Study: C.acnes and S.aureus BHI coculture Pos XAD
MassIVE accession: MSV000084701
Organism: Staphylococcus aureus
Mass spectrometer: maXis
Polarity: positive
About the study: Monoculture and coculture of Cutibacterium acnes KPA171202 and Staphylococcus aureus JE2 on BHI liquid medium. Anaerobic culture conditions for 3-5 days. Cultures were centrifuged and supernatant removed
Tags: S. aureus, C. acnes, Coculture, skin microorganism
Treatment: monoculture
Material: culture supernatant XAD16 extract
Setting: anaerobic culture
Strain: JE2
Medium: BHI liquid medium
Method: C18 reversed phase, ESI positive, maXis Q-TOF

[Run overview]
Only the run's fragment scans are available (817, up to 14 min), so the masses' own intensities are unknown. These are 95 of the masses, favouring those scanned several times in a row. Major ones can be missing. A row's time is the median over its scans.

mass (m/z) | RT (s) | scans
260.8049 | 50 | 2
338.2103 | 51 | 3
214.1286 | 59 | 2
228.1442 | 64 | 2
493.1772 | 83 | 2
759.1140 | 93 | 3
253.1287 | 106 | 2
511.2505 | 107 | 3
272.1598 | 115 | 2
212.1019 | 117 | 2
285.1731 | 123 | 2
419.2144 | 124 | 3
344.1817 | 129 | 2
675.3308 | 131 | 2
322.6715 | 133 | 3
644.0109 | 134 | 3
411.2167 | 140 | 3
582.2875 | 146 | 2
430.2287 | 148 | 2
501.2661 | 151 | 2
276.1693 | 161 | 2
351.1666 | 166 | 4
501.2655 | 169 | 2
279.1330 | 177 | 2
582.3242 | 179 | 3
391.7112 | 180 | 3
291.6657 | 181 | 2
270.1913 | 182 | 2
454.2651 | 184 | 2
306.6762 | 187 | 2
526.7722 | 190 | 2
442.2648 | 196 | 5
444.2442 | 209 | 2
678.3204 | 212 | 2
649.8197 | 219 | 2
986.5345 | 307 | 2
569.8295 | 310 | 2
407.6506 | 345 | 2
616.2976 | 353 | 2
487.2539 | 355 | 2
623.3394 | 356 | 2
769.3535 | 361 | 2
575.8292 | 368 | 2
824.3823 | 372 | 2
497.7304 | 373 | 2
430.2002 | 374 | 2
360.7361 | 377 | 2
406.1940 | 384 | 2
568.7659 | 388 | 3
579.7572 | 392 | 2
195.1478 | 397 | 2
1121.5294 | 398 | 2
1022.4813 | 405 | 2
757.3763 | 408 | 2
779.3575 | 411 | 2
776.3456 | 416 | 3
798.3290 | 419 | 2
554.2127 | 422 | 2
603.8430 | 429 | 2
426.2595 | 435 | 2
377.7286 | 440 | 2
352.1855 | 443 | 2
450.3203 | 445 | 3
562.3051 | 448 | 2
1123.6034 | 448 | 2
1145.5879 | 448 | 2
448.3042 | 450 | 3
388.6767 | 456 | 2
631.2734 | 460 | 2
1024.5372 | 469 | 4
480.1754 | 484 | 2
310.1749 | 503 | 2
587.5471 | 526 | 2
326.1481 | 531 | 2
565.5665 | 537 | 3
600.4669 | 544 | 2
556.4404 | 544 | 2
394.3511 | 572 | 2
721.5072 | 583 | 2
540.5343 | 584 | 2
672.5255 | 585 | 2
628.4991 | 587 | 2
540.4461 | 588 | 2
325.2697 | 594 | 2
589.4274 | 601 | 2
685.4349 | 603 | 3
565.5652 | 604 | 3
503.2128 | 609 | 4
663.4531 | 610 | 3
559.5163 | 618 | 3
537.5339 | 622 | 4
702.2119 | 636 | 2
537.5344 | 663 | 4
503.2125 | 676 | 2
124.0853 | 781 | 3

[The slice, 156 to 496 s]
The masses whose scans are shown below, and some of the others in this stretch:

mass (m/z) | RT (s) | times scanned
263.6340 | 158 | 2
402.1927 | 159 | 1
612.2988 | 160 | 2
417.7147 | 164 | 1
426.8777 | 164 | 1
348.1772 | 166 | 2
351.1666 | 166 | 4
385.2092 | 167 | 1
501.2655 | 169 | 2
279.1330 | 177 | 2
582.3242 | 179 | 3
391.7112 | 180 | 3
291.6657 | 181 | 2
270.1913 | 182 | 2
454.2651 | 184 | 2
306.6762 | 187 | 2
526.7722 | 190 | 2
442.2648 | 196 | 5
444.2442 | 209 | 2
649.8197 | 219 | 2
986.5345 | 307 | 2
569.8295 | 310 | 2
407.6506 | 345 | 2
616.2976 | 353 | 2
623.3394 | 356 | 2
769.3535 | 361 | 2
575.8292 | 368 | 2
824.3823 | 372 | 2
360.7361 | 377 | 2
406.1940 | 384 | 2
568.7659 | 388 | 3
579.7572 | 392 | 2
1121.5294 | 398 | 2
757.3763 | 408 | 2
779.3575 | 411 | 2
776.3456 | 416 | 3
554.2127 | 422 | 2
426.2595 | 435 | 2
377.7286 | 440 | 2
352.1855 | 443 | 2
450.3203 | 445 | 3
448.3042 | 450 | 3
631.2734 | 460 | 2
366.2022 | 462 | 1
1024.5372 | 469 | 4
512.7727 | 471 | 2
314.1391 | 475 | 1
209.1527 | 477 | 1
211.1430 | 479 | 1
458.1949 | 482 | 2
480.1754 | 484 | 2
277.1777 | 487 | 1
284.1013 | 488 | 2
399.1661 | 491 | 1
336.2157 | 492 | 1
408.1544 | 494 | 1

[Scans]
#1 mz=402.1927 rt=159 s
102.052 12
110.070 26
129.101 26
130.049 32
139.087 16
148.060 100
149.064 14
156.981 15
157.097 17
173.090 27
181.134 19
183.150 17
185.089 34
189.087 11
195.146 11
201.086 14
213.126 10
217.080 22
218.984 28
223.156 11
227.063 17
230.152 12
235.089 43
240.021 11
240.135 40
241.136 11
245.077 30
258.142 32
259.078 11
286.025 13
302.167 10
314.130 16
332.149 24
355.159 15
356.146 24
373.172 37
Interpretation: Fragments with one fitting formula: 130.049 C5H8NO3+, 110.070 C5H8N3+. Commonly read as 110.070 (histidine immonium), though other structures fit. No confident formula. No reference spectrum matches.

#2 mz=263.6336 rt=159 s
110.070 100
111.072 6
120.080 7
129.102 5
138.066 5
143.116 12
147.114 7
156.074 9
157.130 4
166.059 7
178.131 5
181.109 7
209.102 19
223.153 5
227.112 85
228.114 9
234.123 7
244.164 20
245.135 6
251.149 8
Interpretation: No confident formula. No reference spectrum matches.

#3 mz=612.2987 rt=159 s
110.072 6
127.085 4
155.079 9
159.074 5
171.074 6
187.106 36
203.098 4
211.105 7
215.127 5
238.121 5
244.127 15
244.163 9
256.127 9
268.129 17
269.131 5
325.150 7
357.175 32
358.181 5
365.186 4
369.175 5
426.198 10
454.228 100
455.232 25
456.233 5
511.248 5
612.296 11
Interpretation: Best ion formula, uncertain: C26H42N7O10+.
Peak assignments:
- m/z 127.085 C6H11N2O+
- m/z 155.079 C7H11N2O2+
- m/z 159.074 C6H11N2O3+
- m/z 171.074 C7H11N2O3+
- m/z 187.106 C8H15N2O3+
- m/z 211.105 C10H15N2O3+
- m/z 238.121 C16H16NO+
- m/z 244.163 C11H22N3O3+
- m/z 426.198 C23H28N3O5+
- m/z 511.248 C22H35N6O8+
- m/z 612.296 C26H42N7O10+ (precursor)

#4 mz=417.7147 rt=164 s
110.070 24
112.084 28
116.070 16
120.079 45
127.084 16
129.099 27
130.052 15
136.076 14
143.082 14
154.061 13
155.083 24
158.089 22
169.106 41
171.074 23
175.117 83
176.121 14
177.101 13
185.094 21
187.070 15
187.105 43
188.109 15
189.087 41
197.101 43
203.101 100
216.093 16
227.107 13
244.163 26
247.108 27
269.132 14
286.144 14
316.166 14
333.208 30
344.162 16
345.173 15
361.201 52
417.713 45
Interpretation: Fragments with one fitting formula: 171.074 C7H11N2O3+, 120.079 C8H10N+, 116.070 C5H10NO2+, 110.070 C5H8N3+. Commonly read as 120.079 (phenylalanine immonium), 110.070 (histidine immonium), though other structures fit. No confident formula. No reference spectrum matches.

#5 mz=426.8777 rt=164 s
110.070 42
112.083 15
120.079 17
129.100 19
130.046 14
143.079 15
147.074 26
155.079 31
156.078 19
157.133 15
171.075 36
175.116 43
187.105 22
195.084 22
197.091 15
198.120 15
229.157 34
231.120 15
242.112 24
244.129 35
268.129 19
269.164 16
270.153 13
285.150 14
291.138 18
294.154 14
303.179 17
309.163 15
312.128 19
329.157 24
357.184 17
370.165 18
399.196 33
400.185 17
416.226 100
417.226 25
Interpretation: Fragments with one fitting formula: 157.133 C8H17N2O+, 147.074 C5H11N2O3+, 110.070 C5H8N3+. Commonly read as 110.070 (histidine immonium), though other structures fit. No confident formula. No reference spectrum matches.

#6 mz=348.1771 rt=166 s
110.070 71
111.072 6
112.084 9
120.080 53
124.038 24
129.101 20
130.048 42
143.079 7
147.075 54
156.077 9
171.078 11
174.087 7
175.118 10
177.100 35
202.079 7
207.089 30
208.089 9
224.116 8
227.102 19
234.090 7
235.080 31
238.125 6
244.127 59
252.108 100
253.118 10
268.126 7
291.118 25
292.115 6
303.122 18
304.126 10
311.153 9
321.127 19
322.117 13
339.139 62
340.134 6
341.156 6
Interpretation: Fragments with one fitting formula: 130.048 C5H8NO3+, 129.101 C6H13N2O+, 124.038 C6H6NO2+, 120.080 C8H10N+, 110.070 C5H8N3+. Commonly read as 120.080 (phenylalanine immonium), 110.070 (histidine immonium), though other structures fit. No confident formula. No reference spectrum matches.

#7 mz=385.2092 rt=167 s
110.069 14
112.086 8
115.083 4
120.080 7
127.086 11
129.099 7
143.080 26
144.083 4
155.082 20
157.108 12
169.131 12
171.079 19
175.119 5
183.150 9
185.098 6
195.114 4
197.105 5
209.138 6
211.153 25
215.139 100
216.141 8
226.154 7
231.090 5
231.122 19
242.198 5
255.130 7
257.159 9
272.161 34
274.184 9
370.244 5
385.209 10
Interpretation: Best ion formula, uncertain: C17H29N4O6+.
Peak assignments:
- m/z 112.086 C5H10N3+
- m/z 120.080 C8H10N+
- m/z 143.080 C6H11N2O2+
- m/z 169.131 C9H17N2O+
- m/z 171.079 C12H11O+
- m/z 195.114 C15H15+
- m/z 197.105 C13H13N2+
- m/z 209.138 C10H17N4O+
- m/z 211.153 C10H19N4O+
- m/z 215.139 C13H17N3+•
- m/z 231.122 C14H17NO2+•
- m/z 257.159 C11H21N4O3+
- m/z 272.161 C15H20N4O+•

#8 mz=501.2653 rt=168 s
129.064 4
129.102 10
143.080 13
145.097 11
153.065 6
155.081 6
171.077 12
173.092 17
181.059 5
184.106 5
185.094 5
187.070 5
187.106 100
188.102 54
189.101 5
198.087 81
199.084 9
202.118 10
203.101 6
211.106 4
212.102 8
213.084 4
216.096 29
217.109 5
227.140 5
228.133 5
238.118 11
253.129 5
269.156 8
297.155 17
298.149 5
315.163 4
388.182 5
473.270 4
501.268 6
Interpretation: Best ion formula, uncertain: C21H37N6O8+.
Peak assignments:
- m/z 129.064 C5H9N2O2+
- m/z 129.102 C6H13N2O+
- m/z 143.080 C6H11N2O2+
- m/z 153.065 C7H9N2O2+
- m/z 155.081 C7H11N2O2+
- m/z 171.077 C10H9N3+•
- m/z 173.092 C10H11N3+•
- m/z 181.059 C8H9N2O3+
- m/z 184.106 C8H14N3O2+
- m/z 185.094 C13H13O+
- m/z 187.106 C8H15N2O3+
- m/z 188.102 C7H14N3O3+
- m/z 189.101 C11H13N2O+
- m/z 211.106 C10H15N2O3+
- m/z 212.102 C9H14N3O3+
- m/z 213.084 C9H13N2O4+
- m/z 216.096 C8H14N3O4+
- m/z 315.163 C13H23N4O5+
- m/z 388.182 C20H26N3O5+
- m/z 473.270 C20H37N6O7+
- m/z 501.268 C21H37N6O8+ (precursor)

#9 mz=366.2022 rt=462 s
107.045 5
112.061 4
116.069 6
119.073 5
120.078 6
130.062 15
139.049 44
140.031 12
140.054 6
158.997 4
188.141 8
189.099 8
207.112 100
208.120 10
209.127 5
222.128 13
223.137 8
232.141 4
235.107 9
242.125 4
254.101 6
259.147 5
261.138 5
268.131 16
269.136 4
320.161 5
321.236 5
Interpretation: Likely formula C18H27N3O5 ([M+H]+, ion C18H28N3O5+). Class: Carboxylic acids and derivatives.
Peak assignments:
- m/z 107.045 C2H7N2O3+
- m/z 116.069 C5H10NO2+
- m/z 139.049 C6H7N2O2+
- m/z 188.141 C13H18N+
- m/z 189.099 C11H13N2O+
- m/z 207.112 C11H15N2O2+
- m/z 209.127 C11H17N2O2+
- m/z 232.141 C13H18N3O+
- m/z 254.101 C12H16NO5+
- m/z 268.131 C17H18NO2+

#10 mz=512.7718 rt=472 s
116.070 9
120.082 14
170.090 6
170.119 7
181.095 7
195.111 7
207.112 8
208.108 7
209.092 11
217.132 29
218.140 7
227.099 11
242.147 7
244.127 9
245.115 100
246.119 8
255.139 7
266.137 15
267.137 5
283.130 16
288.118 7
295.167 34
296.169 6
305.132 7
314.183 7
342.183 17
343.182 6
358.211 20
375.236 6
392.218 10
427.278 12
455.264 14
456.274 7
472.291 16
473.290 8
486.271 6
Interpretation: Fragments with one fitting formula: 170.090 C7H12N3O2+, 116.070 C5H10NO2+. No confident formula. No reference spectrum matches.

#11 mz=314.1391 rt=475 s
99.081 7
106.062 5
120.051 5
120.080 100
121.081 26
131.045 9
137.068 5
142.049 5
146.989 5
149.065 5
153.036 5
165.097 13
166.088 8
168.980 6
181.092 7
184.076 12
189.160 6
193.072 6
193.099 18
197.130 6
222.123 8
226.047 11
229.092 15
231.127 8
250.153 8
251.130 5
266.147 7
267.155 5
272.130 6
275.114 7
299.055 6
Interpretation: Likely formula C18H19NO4 ([M+H]+, ion C18H20NO4+). This scan alone may not settle the call.
Peak assignments:
- m/z 120.080 C8H10N+
- m/z 142.049 C6H8NO3+
- m/z 193.099 C15H13+
- m/z 197.130 C15H17+
- m/z 226.047 C13H8NO3+

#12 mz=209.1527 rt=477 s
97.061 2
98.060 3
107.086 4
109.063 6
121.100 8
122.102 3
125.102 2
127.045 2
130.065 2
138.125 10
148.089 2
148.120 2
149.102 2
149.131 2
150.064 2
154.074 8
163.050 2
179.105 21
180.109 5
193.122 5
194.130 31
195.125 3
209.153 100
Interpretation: The ion is C13H21O2+. This scan alone may not settle the call.

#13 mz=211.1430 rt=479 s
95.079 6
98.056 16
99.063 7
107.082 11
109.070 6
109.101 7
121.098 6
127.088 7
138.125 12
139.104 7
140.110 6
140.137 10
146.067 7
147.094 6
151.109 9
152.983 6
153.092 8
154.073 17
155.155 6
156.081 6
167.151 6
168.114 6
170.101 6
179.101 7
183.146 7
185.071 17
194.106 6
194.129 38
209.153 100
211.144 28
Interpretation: Best ion formula, uncertain: C11H19N2O2+. This spectrum alone may not be enough to confirm it. Some main peaks are unassigned, so the spectrum may be mixed.

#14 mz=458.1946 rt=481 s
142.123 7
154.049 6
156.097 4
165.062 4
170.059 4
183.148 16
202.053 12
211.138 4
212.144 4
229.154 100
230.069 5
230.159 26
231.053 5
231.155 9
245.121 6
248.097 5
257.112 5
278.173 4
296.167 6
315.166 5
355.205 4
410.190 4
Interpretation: Best ion formula, uncertain: C20H32N3O7S+.
Peak assignments:
- m/z 154.049 C7H8NO3+
- m/z 183.148 C10H19N2O+
- m/z 202.053 C11H10N2S+•
- m/z 212.144 C12H22NS+
- m/z 229.154 C14H19N3+•
- m/z 230.069 C15H8N3+
- m/z 257.112 C11H17N2O5+
- m/z 278.173 C16H24NO3+
- m/z 296.167 C12H26NO7+
- m/z 315.166 C18H23N2O3+
- m/z 410.190 C19H28N3O7+

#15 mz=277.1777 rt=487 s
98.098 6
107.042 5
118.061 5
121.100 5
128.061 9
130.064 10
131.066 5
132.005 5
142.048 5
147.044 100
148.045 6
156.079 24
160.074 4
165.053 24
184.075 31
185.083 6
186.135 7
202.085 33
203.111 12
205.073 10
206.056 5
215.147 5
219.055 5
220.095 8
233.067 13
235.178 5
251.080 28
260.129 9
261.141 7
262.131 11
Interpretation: No confident formula. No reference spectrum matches.

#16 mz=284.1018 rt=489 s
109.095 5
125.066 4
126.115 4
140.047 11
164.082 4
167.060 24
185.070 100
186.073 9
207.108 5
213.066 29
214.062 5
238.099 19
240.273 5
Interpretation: Likely formula C15H13N3O3 ([M+H]+, ion C15H14N3O3+). This scan alone may not settle the call.
Peak assignments:
- m/z 185.070 C11H9N2O+

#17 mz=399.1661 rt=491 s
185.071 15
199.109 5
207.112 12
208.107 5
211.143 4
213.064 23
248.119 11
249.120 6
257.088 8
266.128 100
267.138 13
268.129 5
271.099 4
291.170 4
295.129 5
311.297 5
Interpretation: Likely formula C20H22N4O5 ([M+H]+, ion C20H23N4O5+). This scan alone may not settle the call.
Possible structures for C20H22N4O5 [M+H]+ (probability):
- CC(C)C(NC(=O)c1cc2c(cn1)[nH]c1ccccc12)C(=O)NC(CO)C(=O)O (in silico) 17%
- none of these 83%
Peak assignments:
- m/z 199.109 C14H15O+
- m/z 207.112 C11H15N2O2+
- m/z 213.064 C12H9N2O2+
- m/z 248.119 C18H16O+•
- m/z 249.120 C13H17N2O3+
- m/z 257.088 C14H13N2O3+

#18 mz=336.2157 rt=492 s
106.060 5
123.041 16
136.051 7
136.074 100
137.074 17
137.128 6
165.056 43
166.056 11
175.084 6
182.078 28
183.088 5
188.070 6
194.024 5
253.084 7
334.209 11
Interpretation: [M+H]+ of C19H29NO4; a weak lead is C10:0 N-Acyl Tyrosine, CCCCCCCCCC(=O)NC(Cc1ccc(O)cc1)C(=O)O or something close to it. This scan alone may not settle the call.
Possible structures for C19H29NO4 [M+H]+ (probability):
- C10:0 N-Acyl Tyrosine, CCCCCCCCCC(=O)NC(Cc1ccc(O)cc1)C(=O)O 39%
- none of these 61%
Peak assignments:
- m/z 136.074 C8H10NO+
- m/z 165.056 C12H7N+•

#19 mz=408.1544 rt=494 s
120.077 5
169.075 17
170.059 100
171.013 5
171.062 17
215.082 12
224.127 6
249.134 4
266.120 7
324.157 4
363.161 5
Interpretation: Likely formula C22H21N3O5 ([M+H]+, ion C22H22N3O5+).
Peak assignments:
- m/z 120.077 C3H10N3O2+
- m/z 169.075 C11H9N2+
- m/z 170.059 C11H8NO+
- m/z 324.157 C20H22NO3+

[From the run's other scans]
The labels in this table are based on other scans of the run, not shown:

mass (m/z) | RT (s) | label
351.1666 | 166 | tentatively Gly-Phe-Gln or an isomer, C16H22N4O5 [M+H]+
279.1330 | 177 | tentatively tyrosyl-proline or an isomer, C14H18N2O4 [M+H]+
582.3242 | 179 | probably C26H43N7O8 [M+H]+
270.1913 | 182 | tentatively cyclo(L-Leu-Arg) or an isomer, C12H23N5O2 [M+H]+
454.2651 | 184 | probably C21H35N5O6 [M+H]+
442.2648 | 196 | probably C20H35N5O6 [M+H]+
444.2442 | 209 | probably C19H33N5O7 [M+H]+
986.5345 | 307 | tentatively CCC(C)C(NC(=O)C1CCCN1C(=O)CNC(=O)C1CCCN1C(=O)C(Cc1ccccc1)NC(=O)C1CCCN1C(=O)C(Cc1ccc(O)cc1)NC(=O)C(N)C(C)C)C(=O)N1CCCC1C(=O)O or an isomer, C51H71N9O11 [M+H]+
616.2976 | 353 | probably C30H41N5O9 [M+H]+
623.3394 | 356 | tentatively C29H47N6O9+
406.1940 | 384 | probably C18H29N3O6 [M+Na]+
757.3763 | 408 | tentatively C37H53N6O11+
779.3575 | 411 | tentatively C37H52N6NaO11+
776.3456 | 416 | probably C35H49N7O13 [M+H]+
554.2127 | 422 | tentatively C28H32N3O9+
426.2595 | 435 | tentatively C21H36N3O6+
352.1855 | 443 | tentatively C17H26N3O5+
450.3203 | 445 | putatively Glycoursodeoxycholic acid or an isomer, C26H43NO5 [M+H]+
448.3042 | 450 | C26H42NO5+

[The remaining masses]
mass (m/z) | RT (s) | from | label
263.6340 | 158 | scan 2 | unknown
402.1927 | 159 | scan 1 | unknown
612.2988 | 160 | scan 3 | tentatively C26H42N7O10+
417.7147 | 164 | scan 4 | unknown
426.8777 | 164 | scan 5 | unknown
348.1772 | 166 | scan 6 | unknown
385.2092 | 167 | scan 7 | tentatively C17H29N4O6+
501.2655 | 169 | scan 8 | tentatively C21H37N6O8+
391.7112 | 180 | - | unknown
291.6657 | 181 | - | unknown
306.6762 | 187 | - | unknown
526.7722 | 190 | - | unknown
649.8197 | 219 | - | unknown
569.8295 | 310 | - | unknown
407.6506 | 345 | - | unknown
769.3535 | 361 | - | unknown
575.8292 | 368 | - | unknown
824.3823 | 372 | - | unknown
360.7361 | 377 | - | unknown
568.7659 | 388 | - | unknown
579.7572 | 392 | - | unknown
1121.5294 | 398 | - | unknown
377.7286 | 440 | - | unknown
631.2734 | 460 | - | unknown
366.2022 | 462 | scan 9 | probably C18H27N3O5 [M+H]+
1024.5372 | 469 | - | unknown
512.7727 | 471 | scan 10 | unknown
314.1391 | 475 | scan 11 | probably C18H19NO4 [M+H]+
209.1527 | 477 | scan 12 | probably C13H21O2+
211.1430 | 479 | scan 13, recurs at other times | tentatively C11H19N2O2+ (the spectrum may be mixed) (perhaps background, or a peak's tail)
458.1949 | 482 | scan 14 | tentatively C20H32N3O7S+
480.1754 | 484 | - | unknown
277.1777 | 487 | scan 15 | unknown
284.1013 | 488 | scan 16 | probably C15H13N3O3 [M+H]+
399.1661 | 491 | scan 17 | probably C20H22N4O5 [M+H]+
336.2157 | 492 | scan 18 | tentatively C10:0 N-Acyl Tyrosine or an isomer, C19H29NO4 [M+H]+
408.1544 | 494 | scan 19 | probably C22H21N3O5 [M+H]+